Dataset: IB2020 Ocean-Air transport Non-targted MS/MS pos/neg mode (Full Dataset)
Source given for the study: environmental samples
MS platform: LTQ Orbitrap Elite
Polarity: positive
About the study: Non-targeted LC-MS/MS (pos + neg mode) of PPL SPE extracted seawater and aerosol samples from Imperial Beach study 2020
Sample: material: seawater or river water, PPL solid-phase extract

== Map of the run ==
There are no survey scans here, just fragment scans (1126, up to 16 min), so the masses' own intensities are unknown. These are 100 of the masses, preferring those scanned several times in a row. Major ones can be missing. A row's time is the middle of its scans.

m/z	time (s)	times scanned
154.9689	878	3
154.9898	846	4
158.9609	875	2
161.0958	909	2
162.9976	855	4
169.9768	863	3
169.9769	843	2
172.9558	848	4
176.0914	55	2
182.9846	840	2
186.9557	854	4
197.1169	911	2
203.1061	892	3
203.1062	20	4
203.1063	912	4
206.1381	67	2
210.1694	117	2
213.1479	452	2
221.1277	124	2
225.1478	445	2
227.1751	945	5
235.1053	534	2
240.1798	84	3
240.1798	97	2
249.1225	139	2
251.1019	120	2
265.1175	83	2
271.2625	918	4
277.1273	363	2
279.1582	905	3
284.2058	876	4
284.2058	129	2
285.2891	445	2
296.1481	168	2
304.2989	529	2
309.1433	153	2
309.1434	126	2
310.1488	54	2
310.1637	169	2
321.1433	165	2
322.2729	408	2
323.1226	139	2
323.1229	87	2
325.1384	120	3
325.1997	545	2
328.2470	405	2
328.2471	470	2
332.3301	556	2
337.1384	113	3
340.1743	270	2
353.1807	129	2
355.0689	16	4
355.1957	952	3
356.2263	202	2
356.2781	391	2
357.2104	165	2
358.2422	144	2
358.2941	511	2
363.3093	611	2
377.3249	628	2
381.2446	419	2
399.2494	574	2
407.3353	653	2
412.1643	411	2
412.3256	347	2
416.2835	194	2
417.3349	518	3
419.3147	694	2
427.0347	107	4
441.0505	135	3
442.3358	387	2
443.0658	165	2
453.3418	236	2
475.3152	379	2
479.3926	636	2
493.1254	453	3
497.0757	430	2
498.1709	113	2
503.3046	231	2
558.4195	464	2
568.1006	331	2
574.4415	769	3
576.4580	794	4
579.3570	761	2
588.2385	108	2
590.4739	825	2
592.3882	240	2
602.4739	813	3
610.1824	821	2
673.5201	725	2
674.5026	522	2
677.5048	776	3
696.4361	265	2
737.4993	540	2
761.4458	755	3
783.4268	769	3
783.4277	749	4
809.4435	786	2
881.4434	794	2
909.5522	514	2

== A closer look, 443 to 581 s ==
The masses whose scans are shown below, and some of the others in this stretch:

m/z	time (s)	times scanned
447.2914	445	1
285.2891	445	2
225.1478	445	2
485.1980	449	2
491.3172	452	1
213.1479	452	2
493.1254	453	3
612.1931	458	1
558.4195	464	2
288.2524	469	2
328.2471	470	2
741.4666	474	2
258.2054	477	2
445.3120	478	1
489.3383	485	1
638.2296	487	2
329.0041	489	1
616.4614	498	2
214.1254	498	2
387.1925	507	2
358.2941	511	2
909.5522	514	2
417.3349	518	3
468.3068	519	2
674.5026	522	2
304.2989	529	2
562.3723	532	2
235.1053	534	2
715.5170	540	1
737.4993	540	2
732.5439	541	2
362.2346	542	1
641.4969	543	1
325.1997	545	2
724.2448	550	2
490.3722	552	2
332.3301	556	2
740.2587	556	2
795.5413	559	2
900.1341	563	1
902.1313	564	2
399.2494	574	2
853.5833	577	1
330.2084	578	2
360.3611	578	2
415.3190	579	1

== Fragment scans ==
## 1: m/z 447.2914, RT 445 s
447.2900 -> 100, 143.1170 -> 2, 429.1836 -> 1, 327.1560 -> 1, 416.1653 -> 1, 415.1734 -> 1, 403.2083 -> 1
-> Ion formula C21H44NaO8+; adduct and structure open. Another ion of the same compound would help confirm this.

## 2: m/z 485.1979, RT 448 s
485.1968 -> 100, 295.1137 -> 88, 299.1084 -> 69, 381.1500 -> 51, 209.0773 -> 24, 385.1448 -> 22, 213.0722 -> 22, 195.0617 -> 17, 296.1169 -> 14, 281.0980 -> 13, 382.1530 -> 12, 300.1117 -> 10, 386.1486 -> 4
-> Likely formula C21H34O11 ([M+Na]+, ion C21H34NaO11+). Class: Carboxylic acids and derivatives.
Annotated peaks: 485.1968: precursor; 385.1448: C16H26NaO9+ loss of C5H8O2; 381.1500: C17H26NaO8+ loss of C4H8O3; 299.1084: C12H20NaO7+ loss of C9H14O4; 295.1137: C13H20NaO6+ loss of C8H14O5; 281.0980: C12H18NaO6+; 213.0722: C8H14NaO5+; 209.0773: C9H14NaO4+; 195.0617: C8H12NaO4+
Possible structures for C21H34O11 [M+Na]+ (probability): COC(=O)CC(C)OC(=O)CC(C)OC(=O)CC(C)OC(=O)CC(C)OC(=O)CC(C)O (in silico), p=0.23; other, p=0.77

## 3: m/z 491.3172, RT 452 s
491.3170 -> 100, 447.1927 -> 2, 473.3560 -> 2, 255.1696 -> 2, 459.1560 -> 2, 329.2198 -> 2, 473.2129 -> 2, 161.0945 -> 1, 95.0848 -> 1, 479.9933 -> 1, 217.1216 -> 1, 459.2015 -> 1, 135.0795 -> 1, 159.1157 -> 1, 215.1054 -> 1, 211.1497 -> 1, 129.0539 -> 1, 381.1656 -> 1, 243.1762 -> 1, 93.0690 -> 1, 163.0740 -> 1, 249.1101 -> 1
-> Ion formula probably C23H48NaO9+. Another ion of the same compound would help confirm this.

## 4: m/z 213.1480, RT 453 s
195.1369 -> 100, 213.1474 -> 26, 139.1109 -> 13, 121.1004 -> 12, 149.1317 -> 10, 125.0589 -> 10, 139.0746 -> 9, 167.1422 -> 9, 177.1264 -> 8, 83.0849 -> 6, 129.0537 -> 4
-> Likely formula C12H20O3 ([M+H]+, ion C12H21O3+).
Annotated peaks: 213.1474: precursor; 195.1369: C12H19O2+ loss of H2O; 177.1264: C12H17O+ loss of 2 H2O; 167.1422: C11H19O+ loss of CH2O2; 149.1317: C11H17+ loss of CH2O2 + H2O; 139.1109: C9H15O+ loss of C3H6O2; 139.0746: C8H11O2+ loss of C4H10O; 129.0537: C6H9O3+ loss of C6H12; 125.0589: C7H9O2+ loss of C5H12O; 121.1004: C9H13+ loss of C3H8O3; 83.0849: C6H11+ loss of C6H10O3
Possible structures for C12H20O3 [M+H]+ (probability): 5-hexyl-4-hydroxy-3,5-dimethylfuran-2-one, CCCCCCC1(C)OC(=O)C(C)=C1O, p=0.19; Alkyldihydropyrone C, CCC(C)CCC1CC(O)=C(C)C(=O)O1, p=0.08; 2-heptyl-3-hydroxy-4-methyl-2H-furan-5-one, CCCCCCCC1OC(=O)C(C)=C1O, p=0.07; Alkyldihydropyrone D, CC1=C(O)CC(CCCC(C)C)OC1=O, p=0.05; CCCC(C)C1OC(=O)C(C)=C(O)C1C (in silico), p=0.04; other, p=0.57

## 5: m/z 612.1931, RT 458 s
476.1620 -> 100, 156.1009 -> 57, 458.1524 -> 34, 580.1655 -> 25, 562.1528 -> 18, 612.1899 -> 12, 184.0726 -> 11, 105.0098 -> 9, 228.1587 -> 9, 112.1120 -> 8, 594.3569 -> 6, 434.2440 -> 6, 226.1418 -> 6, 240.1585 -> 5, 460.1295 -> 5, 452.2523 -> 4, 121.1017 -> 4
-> Mass differences fit CH4O to 580.1655. Fragments with one fitting formula: 156.1009 C8H14NO2+.

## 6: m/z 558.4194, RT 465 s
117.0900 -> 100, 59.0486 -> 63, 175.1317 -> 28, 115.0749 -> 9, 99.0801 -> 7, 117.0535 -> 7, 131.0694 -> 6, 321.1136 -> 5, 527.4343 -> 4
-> PPG (9), CC(O)COC(C)COC(C)COC(C)COC(C)COC(C)COC(C)COC(C)COC(C)CO; C27H56O10, [M+NH4]+. No standard was run. Class: Organooxygen compounds.
Annotated peaks: 175.1317: C9H19O3+; 131.0694: C6H11O3+; 117.0900: C6H13O2+; 117.0535: C5H9O3+; 115.0749: C6H11O2+; 99.0801: C6H11O+; 59.0486: C3H7O+
Possible structures for C27H56O10 [M+NH4]+ (probability): PPG (9), CC(O)COC(C)COC(C)COC(C)COC(C)COC(C)COC(C)COC(C)COC(C)CO, p=0.93; other, p=0.07

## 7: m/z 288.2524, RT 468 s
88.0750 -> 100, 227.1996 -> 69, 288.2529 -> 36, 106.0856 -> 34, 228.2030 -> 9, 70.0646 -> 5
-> Lauryl diethanolamide, CCCCCCCCCCCC(=O)N(CCO)CCO or a close isomer (C16H33NO3, [M+H]+). Class: Fatty Acyls.
Annotated peaks: 288.2529: precursor; 227.1996: C14H27O2+ loss of C2H7NO; 106.0856: C4H12NO2+ loss of C12H22O; 88.0750: C4H10NO+; 70.0646: C4H8N+
Possible structures for C16H33NO3 [M+H]+ (probability): Lauryl diethanolamide, CCCCCCCCCCCC(=O)N(CCO)CCO, p=0.15; other, p=0.85

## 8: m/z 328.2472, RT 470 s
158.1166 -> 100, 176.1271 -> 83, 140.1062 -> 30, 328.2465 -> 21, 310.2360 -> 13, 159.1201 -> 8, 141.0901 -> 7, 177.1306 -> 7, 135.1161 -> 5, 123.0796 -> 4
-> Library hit: O1C(=O)CC(O)C(CC(C)C)NC(=O)CCCCCCCC1C; C18H33NO4; [M+H]+.
Annotated peaks: 328.2465: precursor; 310.2360: C18H32NO3+ loss of H2O; 176.1271: C8H18NO3+ loss of C10H16O; 158.1166: C8H16NO2+ loss of C10H18O2; 140.1062: C8H14NO+ loss of C10H20O3; 135.1161: C10H15+ loss of C8H19NO4; 123.0796: C8H11O+

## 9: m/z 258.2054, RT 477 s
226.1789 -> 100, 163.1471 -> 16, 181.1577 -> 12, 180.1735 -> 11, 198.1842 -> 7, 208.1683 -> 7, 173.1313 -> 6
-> Likely formula C14H27NO3 ([M+H]+, ion C14H28NO3+). Class: Fatty Acyls.
Annotated peaks: 226.1789: C13H24NO2+ loss of CH4O; 208.1683: C13H22NO+; 198.1842: C12H24NO+ loss of C2H4O2; 181.1577: C12H21O+ loss of C2H7NO2; 180.1735: C12H22N+ loss of C2H6O3; 173.1313: C13H17+; 163.1471: C12H19+
Possible structures for C14H27NO3 [M+H]+ (probability): COC(=O)CCCCCCCCCCCC(N)=O (in silico), p=0.08; 14-amino-14-oxotetradecanoic acid, NC(=O)CCCCCCCCCCCCC(=O)O (in silico), p=0.03; other, p=0.89

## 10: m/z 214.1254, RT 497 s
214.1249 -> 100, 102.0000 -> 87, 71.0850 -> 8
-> Octhilinone, CCCCCCCCn1sccc1=O; C11H19NOS, [M+H]+. No standard was run.
Annotated peaks: 214.1249: precursor; 102.0000: C3H4NOS+ loss of C8H16; 71.0850: C5H11+ (piece *CCCCC)
Possible structures for C11H19NOS [M+H]+ (probability): Octhilinone, CCCCCCCCn1sccc1=O, p=0.97; other, p=0.03

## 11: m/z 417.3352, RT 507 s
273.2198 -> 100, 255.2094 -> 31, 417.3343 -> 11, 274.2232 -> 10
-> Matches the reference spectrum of Tigogenin. Formula C27H44O3, ion [M+H]+, structure CC1CCC2(OC1)OC1CC3C4CCC5CC(O)CCC5(C)C4CCC3(C)C1C2C. Belongs to Lipids and lipid-like molecules > Prenol lipids.
Annotated peaks: 417.3343: precursor; 273.2198: C19H29O+ loss of C8H16O2; 255.2094: C19H27+ loss of C8H18O3

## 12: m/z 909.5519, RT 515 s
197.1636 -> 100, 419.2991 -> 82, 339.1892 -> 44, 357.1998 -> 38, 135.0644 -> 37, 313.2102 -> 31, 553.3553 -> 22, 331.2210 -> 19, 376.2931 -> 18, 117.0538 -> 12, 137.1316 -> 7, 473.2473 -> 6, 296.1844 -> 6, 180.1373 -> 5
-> Fragments with one fitting formula: 137.1316 C10H17+, 135.0644 C5H11O4+, 117.0538 C5H9O3+.

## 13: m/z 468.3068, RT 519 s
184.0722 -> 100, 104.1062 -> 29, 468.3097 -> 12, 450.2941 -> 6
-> lysophosphatidylcholine; LPC 14:0; C22H46NO7P; [M+H]+.
Annotated peaks: 468.3097: precursor; 450.2941: C22H45NO6P+ loss of H2O; 184.0722: C5H15NO4P+; 104.1062: C5H14NO+

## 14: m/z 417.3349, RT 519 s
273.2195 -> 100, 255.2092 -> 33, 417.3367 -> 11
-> Putatively Tigogenin (C27H44O3, [M+H]+): CC1CCC2(OC1)OC1CC3C4CCC5CC(O)CCC5(C)C4CCC3(C)C1C2C. Compound class: Prenol lipids.
Annotated peaks: 417.3367: precursor; 273.2195: C19H29O+ loss of C8H16O2; 255.2092: C19H27+ loss of C8H18O3

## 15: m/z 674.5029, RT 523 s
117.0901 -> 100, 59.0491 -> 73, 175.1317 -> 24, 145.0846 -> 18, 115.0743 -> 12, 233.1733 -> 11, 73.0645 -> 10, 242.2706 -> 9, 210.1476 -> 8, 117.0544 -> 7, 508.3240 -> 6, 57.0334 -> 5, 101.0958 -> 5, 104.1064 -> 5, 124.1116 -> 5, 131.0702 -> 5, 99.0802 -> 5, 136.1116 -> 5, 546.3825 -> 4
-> PPG (11), CC(O)COC(C)COC(C)COC(C)COC(C)COC(C)COC(C)COC(C)COC(C)COC(C)COC(C)CO; C33H68O12, [M+NH4]+. No standard was run. Class: Organooxygen compounds.
Annotated peaks: 233.1733: C12H25O4+; 210.1476: C12H20NO2+; 175.1317: C9H19O3+; 145.0846: C7H13O3+; 131.0702: C6H11O3+; 117.0901: C6H13O2+; 117.0544: C5H9O3+; 115.0743: C6H11O2+; 101.0958: C6H13O+; 99.0802: C6H11O+; 73.0645: C4H9O+; 59.0491: C3H7O+; 57.0334: C3H5O+
Possible structures for C33H68O12 [M+NH4]+ (probability): PPG (11), CC(O)COC(C)COC(C)COC(C)COC(C)COC(C)COC(C)COC(C)COC(C)COC(C)COC(C)CO, p=0.90; other, p=0.10

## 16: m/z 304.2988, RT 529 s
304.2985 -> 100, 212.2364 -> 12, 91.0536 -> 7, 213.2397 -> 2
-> Benzododecinium, CCCCCCCCCCCC[N+](C)(C)Cc1ccccc1 or a close isomer (C21H38N, [M]+). Class: Benzene and substituted derivatives.
Annotated peaks: 304.2985: precursor; 212.2364: C14H30N+ loss of C7H8; 91.0536: C7H7+

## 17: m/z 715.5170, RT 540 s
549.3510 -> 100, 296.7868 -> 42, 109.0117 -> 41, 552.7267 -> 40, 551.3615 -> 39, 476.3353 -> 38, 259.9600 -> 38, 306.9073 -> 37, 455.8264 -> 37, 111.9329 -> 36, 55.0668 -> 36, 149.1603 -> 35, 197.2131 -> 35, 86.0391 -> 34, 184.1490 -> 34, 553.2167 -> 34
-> Ion formula probably C36H75O13+. This scan alone may not settle the call.

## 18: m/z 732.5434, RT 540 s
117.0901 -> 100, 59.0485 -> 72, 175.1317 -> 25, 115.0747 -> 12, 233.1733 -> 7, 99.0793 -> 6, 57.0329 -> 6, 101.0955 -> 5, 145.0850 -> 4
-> PPG (12), CC(O)COC(C)COC(C)COC(C)COC(C)COC(C)COC(C)COC(C)COC(C)COC(C)COC(C)COC(C)CO; C36H74O13, [M+NH4]+. No standard was run. Class: Organooxygen compounds.
Annotated peaks: 233.1733: C12H25O4+; 175.1317: C9H19O3+; 145.0850: C7H13O3+; 117.0901: C6H13O2+; 115.0747: C6H11O2+; 101.0955: C6H13O+; 99.0793: C6H11O+; 59.0485: C3H7O+; 57.0329: C3H5O+
Possible structures for C36H74O13 [M+NH4]+ (probability): PPG (12), CC(O)COC(C)COC(C)COC(C)COC(C)COC(C)COC(C)COC(C)COC(C)COC(C)COC(C)COC(C)CO, p=0.93; other, p=0.07

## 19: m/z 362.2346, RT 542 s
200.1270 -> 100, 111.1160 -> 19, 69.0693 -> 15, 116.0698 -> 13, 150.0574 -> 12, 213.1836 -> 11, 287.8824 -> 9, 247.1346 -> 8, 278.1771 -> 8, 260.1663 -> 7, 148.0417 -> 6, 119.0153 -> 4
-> Candidate ion formulas, none certain: C18H36NO4S+, score 0.87. If right, neutral C18H35NO4S, [M+H]+. Under C18H36NO4S+: fragments: 278.1771 C13H28NO3S+, 260.1663 C13H26NO2S+, 247.1346 C12H23O3S+, 213.1836 C13H25O2+, 200.1270 C10H18NO3+, 150.0574 C5H12NO2S+, 148.0417 C5H10NO2S+, 119.0153 C4H7O2S+, 116.0698 C5H10NO2+, 111.1160 C8H15+, 69.0693 C5H9+.

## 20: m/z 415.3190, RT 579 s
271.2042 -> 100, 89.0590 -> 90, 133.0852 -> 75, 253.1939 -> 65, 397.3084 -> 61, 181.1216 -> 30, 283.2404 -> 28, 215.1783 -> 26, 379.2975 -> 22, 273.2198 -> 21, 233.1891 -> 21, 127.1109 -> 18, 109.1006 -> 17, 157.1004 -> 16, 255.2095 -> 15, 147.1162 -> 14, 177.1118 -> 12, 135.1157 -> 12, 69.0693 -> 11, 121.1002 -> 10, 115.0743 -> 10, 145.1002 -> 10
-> Likely formula C27H42O3 ([M+H]+, ion C27H43O3+). Class: Prenol lipids.
Annotated peaks: 397.3084: C27H41O2+ loss of H2O; 379.2975: C27H39O+ loss of 2 H2O; 283.2404: C21H31+ loss of C6H12O3; 273.2198: C19H29O+ loss of C8H14O2; 271.2042: C19H27O+ loss of C8H16O2; 255.2095: C19H27+ loss of C8H16O3; 253.1939: C19H25+ loss of C8H18O3; 233.1891: C16H25O+ loss of C11H18O2; 215.1783: C16H23+; 181.1216: C11H17O2+; 157.1004: C12H13+; 147.1162: C11H15+; 145.1002: C11H13+; 135.1157: C10H15+; 127.1109: C8H15O+; 121.1002: C9H13+; 115.0743: C6H11O2+; 109.1006: C8H13+; 69.0693: C5H9+
Possible structures for C27H42O3 [M+H]+ (probability): Smilagenone, CC1CCC2(OC1)OC1CC3C4CCC5CC(=O)CCC5(C)C4CCC3(C)C1C2C, p=0.11; other, p=0.89

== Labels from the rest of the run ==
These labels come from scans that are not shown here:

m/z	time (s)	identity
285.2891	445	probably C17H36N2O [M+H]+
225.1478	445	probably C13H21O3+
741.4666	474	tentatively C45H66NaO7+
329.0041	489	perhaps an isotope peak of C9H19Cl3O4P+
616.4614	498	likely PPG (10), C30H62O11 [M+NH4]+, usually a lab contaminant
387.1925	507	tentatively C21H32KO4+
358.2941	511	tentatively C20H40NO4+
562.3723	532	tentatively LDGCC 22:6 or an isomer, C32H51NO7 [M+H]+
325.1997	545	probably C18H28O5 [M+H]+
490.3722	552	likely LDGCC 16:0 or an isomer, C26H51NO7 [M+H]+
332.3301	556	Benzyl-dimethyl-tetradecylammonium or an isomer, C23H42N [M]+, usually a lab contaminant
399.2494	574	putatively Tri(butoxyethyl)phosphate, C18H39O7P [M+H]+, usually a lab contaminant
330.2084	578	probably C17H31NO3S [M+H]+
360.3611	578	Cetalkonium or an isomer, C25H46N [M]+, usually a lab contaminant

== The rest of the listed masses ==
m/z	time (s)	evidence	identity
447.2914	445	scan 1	probably C21H44NaO8+
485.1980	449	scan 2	probably C21H34O11 [M+Na]+
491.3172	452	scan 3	tentatively C23H48NaO9+
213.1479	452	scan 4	probably C12H20O3 [M+H]+
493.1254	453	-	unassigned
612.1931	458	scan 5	unassigned
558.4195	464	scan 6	PPG (9), C27H56O10 [M+NH4]+, usually a lab contaminant
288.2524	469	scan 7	Lauryl diethanolamide or an isomer, C16H33NO3 [M+H]+, usually a lab contaminant
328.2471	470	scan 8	putatively CC(C)CC1NC(=O)CCCCCCCC(C)OC(=O)CC1O, C18H33NO4 [M+H]+
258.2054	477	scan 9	probably C14H27NO3 [M+H]+
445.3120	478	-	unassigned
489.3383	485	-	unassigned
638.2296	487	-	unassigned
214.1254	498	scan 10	Octhilinone, C11H19NOS [M+H]+, usually a lab contaminant
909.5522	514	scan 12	unassigned
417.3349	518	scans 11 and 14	putatively Tigogenin, C27H44O3 [M+H]+
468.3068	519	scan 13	LPC 14:0, C22H46NO7P [M+H]+
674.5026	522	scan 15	PPG (11), C33H68O12 [M+NH4]+, usually a lab contaminant
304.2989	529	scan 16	Benzododecinium or an isomer, C21H38N [M]+, usually a lab contaminant
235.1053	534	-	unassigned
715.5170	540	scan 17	tentatively C36H75O13+
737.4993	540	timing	probably [M+Na]+ of the molecule that gives 732.5439 (PPG (12)), usually a lab contaminant
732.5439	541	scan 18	PPG (12), C36H74O13 [M+NH4]+, usually a lab contaminant
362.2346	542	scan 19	unassigned
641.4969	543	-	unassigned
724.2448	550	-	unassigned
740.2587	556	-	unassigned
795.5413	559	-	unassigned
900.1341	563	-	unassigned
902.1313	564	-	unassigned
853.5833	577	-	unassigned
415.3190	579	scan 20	probably C27H42O3 [M+H]+

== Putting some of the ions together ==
- At 541 s, 2 masses probably come from one molecule, PPG (12) (C36H74O13), usually a lab contaminant: 732.5439 [M+NH4]+ and 737.4993 [M+Na]+.